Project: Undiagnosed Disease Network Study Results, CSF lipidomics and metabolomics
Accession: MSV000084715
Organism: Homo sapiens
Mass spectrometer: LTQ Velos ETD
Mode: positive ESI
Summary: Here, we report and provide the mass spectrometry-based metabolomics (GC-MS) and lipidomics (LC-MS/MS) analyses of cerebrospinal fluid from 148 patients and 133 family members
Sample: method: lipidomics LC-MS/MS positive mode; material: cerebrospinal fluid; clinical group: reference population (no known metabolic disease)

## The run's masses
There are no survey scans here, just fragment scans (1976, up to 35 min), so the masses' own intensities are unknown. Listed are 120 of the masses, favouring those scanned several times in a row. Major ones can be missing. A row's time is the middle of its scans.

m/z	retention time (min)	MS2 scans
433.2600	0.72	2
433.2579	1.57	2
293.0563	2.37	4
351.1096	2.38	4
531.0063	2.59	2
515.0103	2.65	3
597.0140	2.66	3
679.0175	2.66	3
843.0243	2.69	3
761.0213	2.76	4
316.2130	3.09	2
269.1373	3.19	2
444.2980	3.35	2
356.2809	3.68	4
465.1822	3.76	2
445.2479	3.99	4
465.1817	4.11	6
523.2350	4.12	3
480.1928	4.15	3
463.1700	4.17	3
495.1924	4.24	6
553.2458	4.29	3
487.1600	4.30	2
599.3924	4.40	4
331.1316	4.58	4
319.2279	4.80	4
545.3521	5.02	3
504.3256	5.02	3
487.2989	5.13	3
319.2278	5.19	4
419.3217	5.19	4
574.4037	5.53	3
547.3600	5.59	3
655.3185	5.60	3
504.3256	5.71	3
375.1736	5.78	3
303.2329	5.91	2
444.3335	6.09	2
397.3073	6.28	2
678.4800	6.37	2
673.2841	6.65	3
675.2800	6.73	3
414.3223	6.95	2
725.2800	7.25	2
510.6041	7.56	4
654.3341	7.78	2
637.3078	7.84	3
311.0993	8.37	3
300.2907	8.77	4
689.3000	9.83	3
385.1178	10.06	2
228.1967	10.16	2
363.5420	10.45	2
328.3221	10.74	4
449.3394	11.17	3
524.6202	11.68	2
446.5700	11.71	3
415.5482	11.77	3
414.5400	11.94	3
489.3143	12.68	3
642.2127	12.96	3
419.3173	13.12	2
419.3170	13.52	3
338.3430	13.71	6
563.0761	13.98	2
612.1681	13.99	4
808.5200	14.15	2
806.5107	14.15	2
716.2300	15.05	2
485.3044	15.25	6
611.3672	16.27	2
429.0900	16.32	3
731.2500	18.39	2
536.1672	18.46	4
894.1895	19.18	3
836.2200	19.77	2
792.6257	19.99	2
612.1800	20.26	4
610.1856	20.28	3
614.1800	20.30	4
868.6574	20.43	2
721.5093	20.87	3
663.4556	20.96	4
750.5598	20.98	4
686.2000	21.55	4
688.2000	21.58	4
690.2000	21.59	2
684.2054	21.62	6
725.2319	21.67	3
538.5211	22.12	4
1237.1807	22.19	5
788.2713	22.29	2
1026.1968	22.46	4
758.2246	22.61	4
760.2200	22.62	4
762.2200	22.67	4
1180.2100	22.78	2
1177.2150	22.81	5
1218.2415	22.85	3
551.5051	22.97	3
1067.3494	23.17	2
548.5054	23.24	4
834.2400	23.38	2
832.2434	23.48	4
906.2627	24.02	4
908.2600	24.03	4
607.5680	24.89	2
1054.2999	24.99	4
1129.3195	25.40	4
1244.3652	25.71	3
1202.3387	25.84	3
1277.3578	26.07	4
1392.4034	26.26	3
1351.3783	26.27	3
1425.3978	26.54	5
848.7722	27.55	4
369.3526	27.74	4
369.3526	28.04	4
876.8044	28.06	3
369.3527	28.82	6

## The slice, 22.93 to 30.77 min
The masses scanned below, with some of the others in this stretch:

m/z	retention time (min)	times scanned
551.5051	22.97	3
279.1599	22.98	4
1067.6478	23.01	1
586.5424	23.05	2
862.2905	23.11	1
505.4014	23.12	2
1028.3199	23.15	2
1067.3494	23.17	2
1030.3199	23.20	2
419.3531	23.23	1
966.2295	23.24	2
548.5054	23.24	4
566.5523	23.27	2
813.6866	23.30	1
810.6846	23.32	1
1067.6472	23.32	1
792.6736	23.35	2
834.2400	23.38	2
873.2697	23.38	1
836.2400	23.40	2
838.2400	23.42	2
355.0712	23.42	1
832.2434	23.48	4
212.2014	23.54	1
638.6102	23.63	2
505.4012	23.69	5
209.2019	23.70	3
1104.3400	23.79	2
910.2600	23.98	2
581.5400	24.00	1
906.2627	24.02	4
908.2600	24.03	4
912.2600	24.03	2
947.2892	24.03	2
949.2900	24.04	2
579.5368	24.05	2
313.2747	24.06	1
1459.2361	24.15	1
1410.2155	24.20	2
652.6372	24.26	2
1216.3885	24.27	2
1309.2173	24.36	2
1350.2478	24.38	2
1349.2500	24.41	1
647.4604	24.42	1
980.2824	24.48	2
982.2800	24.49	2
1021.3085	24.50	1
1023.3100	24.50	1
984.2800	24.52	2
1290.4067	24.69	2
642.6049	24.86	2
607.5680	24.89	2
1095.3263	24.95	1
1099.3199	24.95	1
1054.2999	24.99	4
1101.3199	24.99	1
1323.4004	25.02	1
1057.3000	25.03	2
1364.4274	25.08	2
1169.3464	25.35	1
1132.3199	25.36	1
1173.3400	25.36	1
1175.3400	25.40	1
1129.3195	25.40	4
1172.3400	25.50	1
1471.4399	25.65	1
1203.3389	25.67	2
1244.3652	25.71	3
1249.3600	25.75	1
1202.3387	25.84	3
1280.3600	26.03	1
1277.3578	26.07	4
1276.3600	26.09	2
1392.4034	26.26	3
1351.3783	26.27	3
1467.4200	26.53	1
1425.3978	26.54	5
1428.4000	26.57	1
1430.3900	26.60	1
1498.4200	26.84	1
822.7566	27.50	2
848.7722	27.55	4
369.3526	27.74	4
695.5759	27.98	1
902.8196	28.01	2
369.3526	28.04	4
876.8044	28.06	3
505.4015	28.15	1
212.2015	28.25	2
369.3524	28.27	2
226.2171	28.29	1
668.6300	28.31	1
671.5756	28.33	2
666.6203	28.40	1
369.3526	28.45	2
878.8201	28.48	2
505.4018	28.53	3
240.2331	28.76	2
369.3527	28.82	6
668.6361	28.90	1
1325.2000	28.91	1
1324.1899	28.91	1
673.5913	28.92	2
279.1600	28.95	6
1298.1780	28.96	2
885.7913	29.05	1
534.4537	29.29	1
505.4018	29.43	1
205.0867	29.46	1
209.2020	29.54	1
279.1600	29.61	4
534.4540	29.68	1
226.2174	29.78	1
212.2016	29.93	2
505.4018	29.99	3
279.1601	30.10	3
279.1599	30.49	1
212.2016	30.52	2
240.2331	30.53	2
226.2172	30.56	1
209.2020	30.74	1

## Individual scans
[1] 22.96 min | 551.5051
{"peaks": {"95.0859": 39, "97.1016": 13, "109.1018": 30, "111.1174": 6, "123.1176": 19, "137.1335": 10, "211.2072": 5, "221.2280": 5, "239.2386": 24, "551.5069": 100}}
Ion formula probably C35H67O4+. A better scan would help confirm this.
Peak formulas, by exact mass:
m/z 551.5069 C35H67O4+ (precursor)
m/z 137.1335 C10H17+
m/z 123.1176 C9H15+
m/z 111.1174 C8H15+
m/z 109.1018 C8H13+
m/z 97.1016 C7H13+
m/z 95.0859 C7H11+

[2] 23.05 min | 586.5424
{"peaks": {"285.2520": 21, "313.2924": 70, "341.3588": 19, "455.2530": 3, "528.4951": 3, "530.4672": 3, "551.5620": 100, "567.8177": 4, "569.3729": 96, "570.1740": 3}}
Ion formula probably C35H72NO5+. A better scan would help confirm this. Some main peaks are unassigned, so the spectrum may be mixed.

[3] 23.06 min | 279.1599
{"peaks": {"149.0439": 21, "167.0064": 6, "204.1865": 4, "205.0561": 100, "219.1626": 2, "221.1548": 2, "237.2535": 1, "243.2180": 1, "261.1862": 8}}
The ion is C16H23O4+. A better scan would help confirm this. Some main peaks are unassigned, so the spectrum may be mixed.

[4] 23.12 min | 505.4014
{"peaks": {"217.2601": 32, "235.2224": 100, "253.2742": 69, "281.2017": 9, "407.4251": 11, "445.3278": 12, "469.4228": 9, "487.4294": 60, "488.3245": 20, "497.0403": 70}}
Ion formula probably C30H53N2O4+. A better scan would help confirm this.

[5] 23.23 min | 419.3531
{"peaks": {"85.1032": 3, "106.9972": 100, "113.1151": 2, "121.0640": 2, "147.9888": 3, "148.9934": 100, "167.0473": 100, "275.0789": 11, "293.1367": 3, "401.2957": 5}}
Ion formula probably C27H47O3+. A better scan would help confirm this. Some main peaks are unassigned, so the spectrum may be mixed.

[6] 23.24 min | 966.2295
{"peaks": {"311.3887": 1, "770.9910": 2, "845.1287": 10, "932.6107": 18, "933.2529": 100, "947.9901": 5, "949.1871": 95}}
Reads as siloxane background ion. A better scan would help confirm this.

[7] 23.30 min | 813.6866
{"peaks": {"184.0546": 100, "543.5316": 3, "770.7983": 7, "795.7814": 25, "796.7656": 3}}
Ion formula probably C47H94N2O6P+. A better scan would help confirm this. Some main peaks are unassigned, so the spectrum may be mixed.

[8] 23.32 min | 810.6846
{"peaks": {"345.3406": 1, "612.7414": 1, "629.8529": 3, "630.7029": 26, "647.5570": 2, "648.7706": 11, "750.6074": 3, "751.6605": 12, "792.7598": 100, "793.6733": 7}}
The ion is C48H92NO8+. A better scan would help confirm this. Some main peaks are unassigned, so the spectrum may be mixed.

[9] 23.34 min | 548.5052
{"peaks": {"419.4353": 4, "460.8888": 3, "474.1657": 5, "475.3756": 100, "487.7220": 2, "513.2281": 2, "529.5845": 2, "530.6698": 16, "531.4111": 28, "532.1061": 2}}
Ion formula probably C35H66NO3+. A better scan would help confirm this.

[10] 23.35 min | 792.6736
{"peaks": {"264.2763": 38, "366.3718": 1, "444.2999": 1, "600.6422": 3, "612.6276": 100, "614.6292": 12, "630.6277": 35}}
A weak lead: HexCer 42:2;O2, C48H91NO8, [M+H-H2O]+. A better scan would help confirm this.
Peak formulas, by exact mass:
m/z 612.6276 C39H82NO3+

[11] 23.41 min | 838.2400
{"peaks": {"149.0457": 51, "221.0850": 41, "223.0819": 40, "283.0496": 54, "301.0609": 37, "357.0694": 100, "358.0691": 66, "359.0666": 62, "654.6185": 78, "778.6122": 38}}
Fragments with one fitting formula: 149.0457 C6H5N4O+.

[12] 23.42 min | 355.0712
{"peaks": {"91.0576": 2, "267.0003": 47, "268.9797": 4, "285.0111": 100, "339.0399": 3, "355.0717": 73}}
Reads as siloxane background ion.

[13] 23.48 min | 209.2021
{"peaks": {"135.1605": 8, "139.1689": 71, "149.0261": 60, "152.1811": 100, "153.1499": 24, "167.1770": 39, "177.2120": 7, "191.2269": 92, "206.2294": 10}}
The ion is C13H25N2+. A better scan would help confirm this.

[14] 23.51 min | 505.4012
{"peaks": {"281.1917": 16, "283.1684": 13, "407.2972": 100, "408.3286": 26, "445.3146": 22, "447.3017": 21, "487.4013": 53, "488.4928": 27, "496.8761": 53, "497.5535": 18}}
Ion formula probably C30H53N2O4+. A better scan would help confirm this.

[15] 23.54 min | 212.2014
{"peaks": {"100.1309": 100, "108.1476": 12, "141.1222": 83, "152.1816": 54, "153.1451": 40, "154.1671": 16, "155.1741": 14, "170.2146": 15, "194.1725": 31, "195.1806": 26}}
Ion formula probably C13H26NO+. A better scan would help confirm this.

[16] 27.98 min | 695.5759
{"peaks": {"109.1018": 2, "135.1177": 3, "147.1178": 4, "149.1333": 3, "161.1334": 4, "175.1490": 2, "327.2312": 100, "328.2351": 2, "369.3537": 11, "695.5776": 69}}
Likely the lipid CE 20:4 (C47H76O2, [M+Na]+).
Peak formulas, by exact mass:
m/z 695.5776 C47H76NaO2+ (precursor)
m/z 327.2312 C22H31O2+
m/z 161.1334 C12H17+

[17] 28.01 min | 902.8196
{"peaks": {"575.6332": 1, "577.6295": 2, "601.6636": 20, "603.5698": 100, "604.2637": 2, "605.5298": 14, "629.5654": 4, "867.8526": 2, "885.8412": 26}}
Ion formula probably C57H108NO6+.
Peak formulas, by exact mass:
m/z 603.5698 C40H75O3+
m/z 601.6636 C43H85+

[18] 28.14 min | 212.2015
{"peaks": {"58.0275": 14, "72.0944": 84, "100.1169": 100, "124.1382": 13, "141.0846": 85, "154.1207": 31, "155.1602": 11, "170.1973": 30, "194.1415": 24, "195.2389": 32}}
Ion formula probably C13H26NO+. A better scan would help confirm this. Some main peaks are unassigned, so the spectrum may be mixed.

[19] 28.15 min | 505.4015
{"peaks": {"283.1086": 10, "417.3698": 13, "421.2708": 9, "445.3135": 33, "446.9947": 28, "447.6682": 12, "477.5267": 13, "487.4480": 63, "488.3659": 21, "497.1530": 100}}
Ion formula probably C30H53N2O4+. A better scan would help confirm this.

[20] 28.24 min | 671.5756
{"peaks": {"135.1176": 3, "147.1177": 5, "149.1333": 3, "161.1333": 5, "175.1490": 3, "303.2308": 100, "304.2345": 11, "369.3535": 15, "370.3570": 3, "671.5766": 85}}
C45H76O2, [M+Na]+: CE 18:2 or an isomer (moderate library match). Double-bond position and branching are not determined.
Peak formulas, by exact mass:
m/z 671.5766 C45H76NaO2+ (precursor)
m/z 369.3535 C27H45+
m/z 303.2308 C18H32NaO2+
m/z 161.1333 C12H17+

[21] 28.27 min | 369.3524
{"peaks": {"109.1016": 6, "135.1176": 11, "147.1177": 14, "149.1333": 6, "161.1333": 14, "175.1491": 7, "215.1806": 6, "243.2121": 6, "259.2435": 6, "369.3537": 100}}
[M+H-H2O]+ of C27H46O; best candidate, uncertain: Cholesterol, CC(C)CCCC(C)C1CCC2C3CC=C4CC(O)CCC4(C)C3CCC12C.
Chance of each structure for C27H46O [M+H-H2O]+:
Cholesterol, CC(C)CCCC(C)C1CCC2C3CC=C4CC(O)CCC4(C)C3CCC12C (61%)
not listed (39%)
Peak formulas, by exact mass:
m/z 369.3537 C27H45+ (precursor)
m/z 215.1806 C16H23+
m/z 175.1491 C13H19+
m/z 161.1333 C12H17+
m/z 149.1333 C11H17+
m/z 147.1177 C11H15+
m/z 135.1176 C10H15+
m/z 109.1016 C8H13+

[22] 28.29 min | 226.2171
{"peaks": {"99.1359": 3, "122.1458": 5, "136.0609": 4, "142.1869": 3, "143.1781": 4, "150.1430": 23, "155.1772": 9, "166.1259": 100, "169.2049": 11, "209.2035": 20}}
Ion formula probably C14H28NO+. A better scan would help confirm this.

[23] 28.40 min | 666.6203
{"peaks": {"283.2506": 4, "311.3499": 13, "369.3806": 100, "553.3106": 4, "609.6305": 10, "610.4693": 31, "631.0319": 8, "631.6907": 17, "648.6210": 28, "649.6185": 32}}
Appears at about the same time as scan 20, and together they fit one molecule, C45H76O2, as [M+Na]+ there and [M+NH4]+ here. That would make the ion C45H80NO2+.

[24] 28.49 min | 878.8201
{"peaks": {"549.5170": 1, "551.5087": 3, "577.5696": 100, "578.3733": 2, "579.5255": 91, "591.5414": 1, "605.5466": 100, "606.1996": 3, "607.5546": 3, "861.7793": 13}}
Ion formula probably C55H108NO6+. A better scan would help confirm this.

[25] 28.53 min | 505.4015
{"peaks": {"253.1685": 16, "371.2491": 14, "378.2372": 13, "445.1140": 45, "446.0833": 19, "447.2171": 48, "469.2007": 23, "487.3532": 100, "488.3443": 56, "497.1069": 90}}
Ion formula probably C30H53N2O4+. A better scan would help confirm this.

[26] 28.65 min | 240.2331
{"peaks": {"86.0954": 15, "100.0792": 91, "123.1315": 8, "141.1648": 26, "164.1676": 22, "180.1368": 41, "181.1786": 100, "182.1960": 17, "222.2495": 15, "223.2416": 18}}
Ion formula probably C15H30NO+. A better scan would help confirm this.

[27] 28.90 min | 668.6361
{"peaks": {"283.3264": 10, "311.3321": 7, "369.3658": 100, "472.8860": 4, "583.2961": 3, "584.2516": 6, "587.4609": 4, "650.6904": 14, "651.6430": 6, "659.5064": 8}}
Ion formula probably C45H82NO2+. A better scan would help confirm this. Some main peaks are unassigned, so the spectrum may be mixed.

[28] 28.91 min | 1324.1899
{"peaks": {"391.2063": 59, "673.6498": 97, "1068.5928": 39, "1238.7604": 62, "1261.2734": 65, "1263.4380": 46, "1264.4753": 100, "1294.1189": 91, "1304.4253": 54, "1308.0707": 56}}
Ion formula probably C90H156NaO4+. Another ion of the same compound would help confirm this.

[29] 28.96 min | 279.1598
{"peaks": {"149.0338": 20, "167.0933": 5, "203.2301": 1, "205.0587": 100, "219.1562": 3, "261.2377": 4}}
The ion is C16H23O4+. A better scan would help confirm this. Some main peaks are unassigned, so the spectrum may be mixed.

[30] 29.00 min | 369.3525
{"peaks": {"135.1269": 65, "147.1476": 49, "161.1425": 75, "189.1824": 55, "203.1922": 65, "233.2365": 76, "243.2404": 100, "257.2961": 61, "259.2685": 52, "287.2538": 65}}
The ion is C27H45+. A better scan would help confirm this. Some main peaks are unassigned, so the spectrum may be mixed.

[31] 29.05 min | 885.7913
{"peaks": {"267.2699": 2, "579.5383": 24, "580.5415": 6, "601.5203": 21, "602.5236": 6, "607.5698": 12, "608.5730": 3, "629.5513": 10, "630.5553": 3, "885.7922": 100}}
The ion is C55H106NaO6+.

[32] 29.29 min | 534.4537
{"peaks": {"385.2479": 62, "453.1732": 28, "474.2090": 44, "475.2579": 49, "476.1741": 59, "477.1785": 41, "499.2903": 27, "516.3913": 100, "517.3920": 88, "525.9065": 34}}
Ion formula probably C33H60NO4+. A better scan would help confirm this.

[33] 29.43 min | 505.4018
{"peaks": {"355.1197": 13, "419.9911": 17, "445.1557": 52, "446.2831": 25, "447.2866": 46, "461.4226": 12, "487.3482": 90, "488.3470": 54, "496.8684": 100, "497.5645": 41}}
Ion formula probably C30H53N2O4+. A better scan would help confirm this. Some main peaks are unassigned, so the spectrum may be mixed.

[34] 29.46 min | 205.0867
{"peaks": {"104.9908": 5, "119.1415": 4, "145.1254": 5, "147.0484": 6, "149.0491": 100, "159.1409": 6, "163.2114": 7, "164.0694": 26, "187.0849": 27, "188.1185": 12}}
Ion formula probably C12H13O3+. A better scan would help confirm this.

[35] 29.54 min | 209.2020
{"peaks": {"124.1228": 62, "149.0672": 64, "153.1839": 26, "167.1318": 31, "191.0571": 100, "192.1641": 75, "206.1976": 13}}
The ion is C13H25N2+. A better scan would help confirm this.

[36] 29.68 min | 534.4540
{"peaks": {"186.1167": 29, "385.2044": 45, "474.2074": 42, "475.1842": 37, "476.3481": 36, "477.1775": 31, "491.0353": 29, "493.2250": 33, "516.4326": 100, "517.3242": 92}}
Ion formula probably C33H60NO4+.

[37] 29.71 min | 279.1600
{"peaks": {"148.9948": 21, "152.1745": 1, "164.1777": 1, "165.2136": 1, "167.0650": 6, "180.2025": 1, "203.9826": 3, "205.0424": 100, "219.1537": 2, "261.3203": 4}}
The ion is C16H23O4+. A better scan would help confirm this. Some main peaks are unassigned, so the spectrum may be mixed.

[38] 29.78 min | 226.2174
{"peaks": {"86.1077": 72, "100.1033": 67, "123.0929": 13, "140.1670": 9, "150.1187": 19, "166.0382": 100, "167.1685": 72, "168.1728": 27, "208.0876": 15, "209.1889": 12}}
Ion formula probably C14H28NO+. A better scan would help confirm this.

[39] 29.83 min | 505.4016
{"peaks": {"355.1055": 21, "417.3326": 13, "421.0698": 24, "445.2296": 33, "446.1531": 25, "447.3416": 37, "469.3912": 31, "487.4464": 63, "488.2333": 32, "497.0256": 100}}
Ion formula probably C30H53N2O4+. A better scan would help confirm this.

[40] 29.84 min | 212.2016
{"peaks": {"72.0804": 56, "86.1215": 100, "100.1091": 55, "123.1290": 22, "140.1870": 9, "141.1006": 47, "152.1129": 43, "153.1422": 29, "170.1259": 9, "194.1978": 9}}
Ion formula probably C13H26NO+.

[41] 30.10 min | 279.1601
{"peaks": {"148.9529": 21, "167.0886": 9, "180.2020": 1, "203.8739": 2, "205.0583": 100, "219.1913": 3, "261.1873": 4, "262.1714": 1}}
The ion is C16H23O4+. A better scan would help confirm this. Some main peaks are unassigned, so the spectrum may be mixed.

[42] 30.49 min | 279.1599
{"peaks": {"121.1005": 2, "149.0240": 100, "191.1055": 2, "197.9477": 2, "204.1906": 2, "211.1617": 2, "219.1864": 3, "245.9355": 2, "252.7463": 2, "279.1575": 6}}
Tentatively Dibutyl phthalate, CCCCOC(=O)c1ccccc1C(=O)OCCCC or a related isomer (C16H22O4, [M+H]+).
Peak formulas, by exact mass:
m/z 279.1575 C16H23O4+ (precursor)
m/z 149.0240 C8H5O3+

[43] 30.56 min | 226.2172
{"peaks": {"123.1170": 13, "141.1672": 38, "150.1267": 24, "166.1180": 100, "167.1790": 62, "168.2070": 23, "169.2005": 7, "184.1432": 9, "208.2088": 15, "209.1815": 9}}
Fragments with one fitting formula: 167.1790 C12H23+, 123.1170 C9H15+.

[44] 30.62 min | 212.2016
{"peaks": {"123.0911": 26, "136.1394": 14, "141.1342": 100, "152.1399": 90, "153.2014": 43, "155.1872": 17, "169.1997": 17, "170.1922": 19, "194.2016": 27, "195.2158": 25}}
Ion formula probably C13H26NO+. A better scan would help confirm this.

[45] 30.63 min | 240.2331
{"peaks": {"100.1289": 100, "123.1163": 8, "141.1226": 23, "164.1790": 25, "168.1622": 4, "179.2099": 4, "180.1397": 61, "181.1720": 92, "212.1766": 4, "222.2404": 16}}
Ion formula probably C15H30NO+. A better scan would help confirm this.

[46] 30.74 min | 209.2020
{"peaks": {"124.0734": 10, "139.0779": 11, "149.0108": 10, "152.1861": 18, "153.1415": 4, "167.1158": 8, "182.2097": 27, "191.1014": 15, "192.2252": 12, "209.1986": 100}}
The ion is C13H25N2+. A better scan would help confirm this.

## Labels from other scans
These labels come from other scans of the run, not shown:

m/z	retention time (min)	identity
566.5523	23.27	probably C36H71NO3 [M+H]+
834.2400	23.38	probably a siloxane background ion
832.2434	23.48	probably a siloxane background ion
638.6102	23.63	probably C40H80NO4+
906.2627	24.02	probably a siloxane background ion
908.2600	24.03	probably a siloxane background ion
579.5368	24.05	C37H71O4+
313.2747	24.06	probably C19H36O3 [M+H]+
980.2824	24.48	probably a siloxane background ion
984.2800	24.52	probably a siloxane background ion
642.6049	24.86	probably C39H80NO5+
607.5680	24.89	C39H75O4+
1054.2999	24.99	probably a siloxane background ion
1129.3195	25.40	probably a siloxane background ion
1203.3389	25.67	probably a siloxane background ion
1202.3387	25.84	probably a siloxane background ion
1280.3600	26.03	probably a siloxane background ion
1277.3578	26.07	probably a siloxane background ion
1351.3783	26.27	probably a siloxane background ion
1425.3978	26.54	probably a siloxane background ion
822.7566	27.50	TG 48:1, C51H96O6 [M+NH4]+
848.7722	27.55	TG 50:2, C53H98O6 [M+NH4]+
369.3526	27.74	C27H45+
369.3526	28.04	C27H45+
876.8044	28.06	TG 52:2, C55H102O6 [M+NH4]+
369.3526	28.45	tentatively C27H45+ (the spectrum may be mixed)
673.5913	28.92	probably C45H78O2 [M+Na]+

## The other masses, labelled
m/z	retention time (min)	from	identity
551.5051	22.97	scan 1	tentatively C35H67O4+
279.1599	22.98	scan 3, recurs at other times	probably C16H23O4+ (the spectrum may be mixed) (perhaps background, or a peak's tail)
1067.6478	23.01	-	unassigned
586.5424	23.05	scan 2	tentatively C35H72NO5+ (the spectrum may be mixed)
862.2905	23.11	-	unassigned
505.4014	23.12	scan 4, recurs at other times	tentatively C30H53N2O4+ (perhaps background, or a peak's tail)
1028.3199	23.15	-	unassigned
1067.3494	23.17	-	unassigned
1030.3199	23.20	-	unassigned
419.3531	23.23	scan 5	tentatively C27H47O3+ (the spectrum may be mixed)
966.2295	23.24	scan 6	probably a siloxane background ion
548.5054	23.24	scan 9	tentatively C35H66NO3+
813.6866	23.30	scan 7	tentatively C47H94N2O6P+ (the spectrum may be mixed)
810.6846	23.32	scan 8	probably C48H92NO8+ (the spectrum may be mixed)
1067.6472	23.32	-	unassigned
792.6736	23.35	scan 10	tentatively HexCer 42:2;O2, C48H91NO8 [M+H-H2O]+
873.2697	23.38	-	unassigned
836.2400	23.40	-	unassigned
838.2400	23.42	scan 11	unassigned
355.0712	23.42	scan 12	probably a siloxane background ion
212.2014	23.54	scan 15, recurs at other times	tentatively C13H26NO+ (perhaps background, or a peak's tail)
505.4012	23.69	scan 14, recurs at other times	tentatively C30H53N2O4+ (perhaps background, or a peak's tail)
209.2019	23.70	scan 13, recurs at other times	probably C13H25N2+ (perhaps background, or a peak's tail)
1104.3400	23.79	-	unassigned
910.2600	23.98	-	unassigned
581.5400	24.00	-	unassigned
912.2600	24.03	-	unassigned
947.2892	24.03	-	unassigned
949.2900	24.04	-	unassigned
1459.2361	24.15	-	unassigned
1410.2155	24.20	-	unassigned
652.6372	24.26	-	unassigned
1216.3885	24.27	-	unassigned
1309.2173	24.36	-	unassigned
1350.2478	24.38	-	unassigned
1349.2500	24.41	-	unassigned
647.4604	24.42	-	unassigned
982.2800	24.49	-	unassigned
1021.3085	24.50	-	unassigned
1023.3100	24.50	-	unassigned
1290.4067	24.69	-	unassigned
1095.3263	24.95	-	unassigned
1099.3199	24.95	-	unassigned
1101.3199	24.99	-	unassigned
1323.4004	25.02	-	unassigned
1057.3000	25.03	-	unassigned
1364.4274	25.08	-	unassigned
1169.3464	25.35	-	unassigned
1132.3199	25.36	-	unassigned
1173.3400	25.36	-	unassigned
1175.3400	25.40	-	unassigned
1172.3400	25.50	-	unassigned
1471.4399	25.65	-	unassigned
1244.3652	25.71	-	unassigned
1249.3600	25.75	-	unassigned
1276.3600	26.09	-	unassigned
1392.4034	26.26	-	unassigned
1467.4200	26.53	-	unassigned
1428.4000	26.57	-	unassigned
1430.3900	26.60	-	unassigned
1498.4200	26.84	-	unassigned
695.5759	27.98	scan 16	likely CE 20:4, C47H76O2 [M+Na]+
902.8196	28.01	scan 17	tentatively C57H108NO6+
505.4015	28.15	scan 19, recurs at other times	tentatively C30H53N2O4+ (perhaps background, or a peak's tail)
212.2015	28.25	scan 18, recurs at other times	tentatively C13H26NO+ (the spectrum may be mixed) (perhaps background, or a peak's tail)
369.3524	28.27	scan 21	tentatively Cholesterol, C27H46O [M+H-H2O]+
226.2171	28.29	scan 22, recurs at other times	tentatively C14H28NO+ (perhaps background, or a peak's tail)
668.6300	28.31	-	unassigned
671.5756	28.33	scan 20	tentatively CE 18:2 or an isomer, C45H76O2 [M+Na]+
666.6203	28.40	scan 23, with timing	probably [M+NH4]+ of the molecule that gives 671.5756 (tentatively CE 18:2 or an isomer)
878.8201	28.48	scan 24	tentatively C55H108NO6+
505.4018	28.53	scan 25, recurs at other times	tentatively C30H53N2O4+ (perhaps background, or a peak's tail)
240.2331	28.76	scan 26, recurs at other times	tentatively C15H30NO+ (perhaps background, or a peak's tail)
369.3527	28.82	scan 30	probably C27H45+ (the spectrum may be mixed)
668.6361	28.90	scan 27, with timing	probably [M+NH4]+ of the molecule that gives 673.5913 (C45H78O2)
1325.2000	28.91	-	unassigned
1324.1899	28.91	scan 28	tentatively C90H156NaO4+
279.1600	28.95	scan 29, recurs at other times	probably C16H23O4+ (the spectrum may be mixed) (perhaps background, or a peak's tail)
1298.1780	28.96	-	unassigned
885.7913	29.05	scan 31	probably C55H106NaO6+
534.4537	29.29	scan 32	tentatively C33H60NO4+
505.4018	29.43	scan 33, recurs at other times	tentatively C30H53N2O4+ (the spectrum may be mixed) (perhaps background, or a peak's tail)
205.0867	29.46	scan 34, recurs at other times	tentatively C12H13O3+ (perhaps background, or a peak's tail)
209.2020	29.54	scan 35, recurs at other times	probably C13H25N2+ (perhaps background, or a peak's tail)
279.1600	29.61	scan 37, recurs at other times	probably C16H23O4+ (the spectrum may be mixed) (perhaps background, or a peak's tail)
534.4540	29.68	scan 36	tentatively C33H60NO4+
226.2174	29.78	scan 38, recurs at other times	tentatively C14H28NO+ (perhaps background, or a peak's tail)
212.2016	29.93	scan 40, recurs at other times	tentatively C13H26NO+ (perhaps background, or a peak's tail)
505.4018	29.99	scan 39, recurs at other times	tentatively C30H53N2O4+ (perhaps background, or a peak's tail)
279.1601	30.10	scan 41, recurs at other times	probably C16H23O4+ (the spectrum may be mixed) (perhaps background, or a peak's tail)
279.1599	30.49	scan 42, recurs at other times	tentatively Dibutyl phthalate or an isomer, C16H22O4 [M+H]+, usually a lab contaminant (perhaps background, or a peak's tail)
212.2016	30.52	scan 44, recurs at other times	tentatively C13H26NO+ (perhaps background, or a peak's tail)
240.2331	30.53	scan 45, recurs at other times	tentatively C15H30NO+ (perhaps background, or a peak's tail)
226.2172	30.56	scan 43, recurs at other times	unassigned (perhaps background, or a peak's tail)
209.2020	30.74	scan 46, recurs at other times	probably C13H25N2+ (perhaps background, or a peak's tail)

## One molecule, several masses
- At 28.33 min, 2 masses probably come from one molecule, tentatively CE 18:2 or an isomer (C45H76O2): 671.5756 [M+Na]+ and 666.6203 [M+NH4]+.
- At 28.92 min, 2 masses probably come from one molecule, C45H78O2: 673.5913 [M+Na]+ and 668.6361 [M+NH4]+.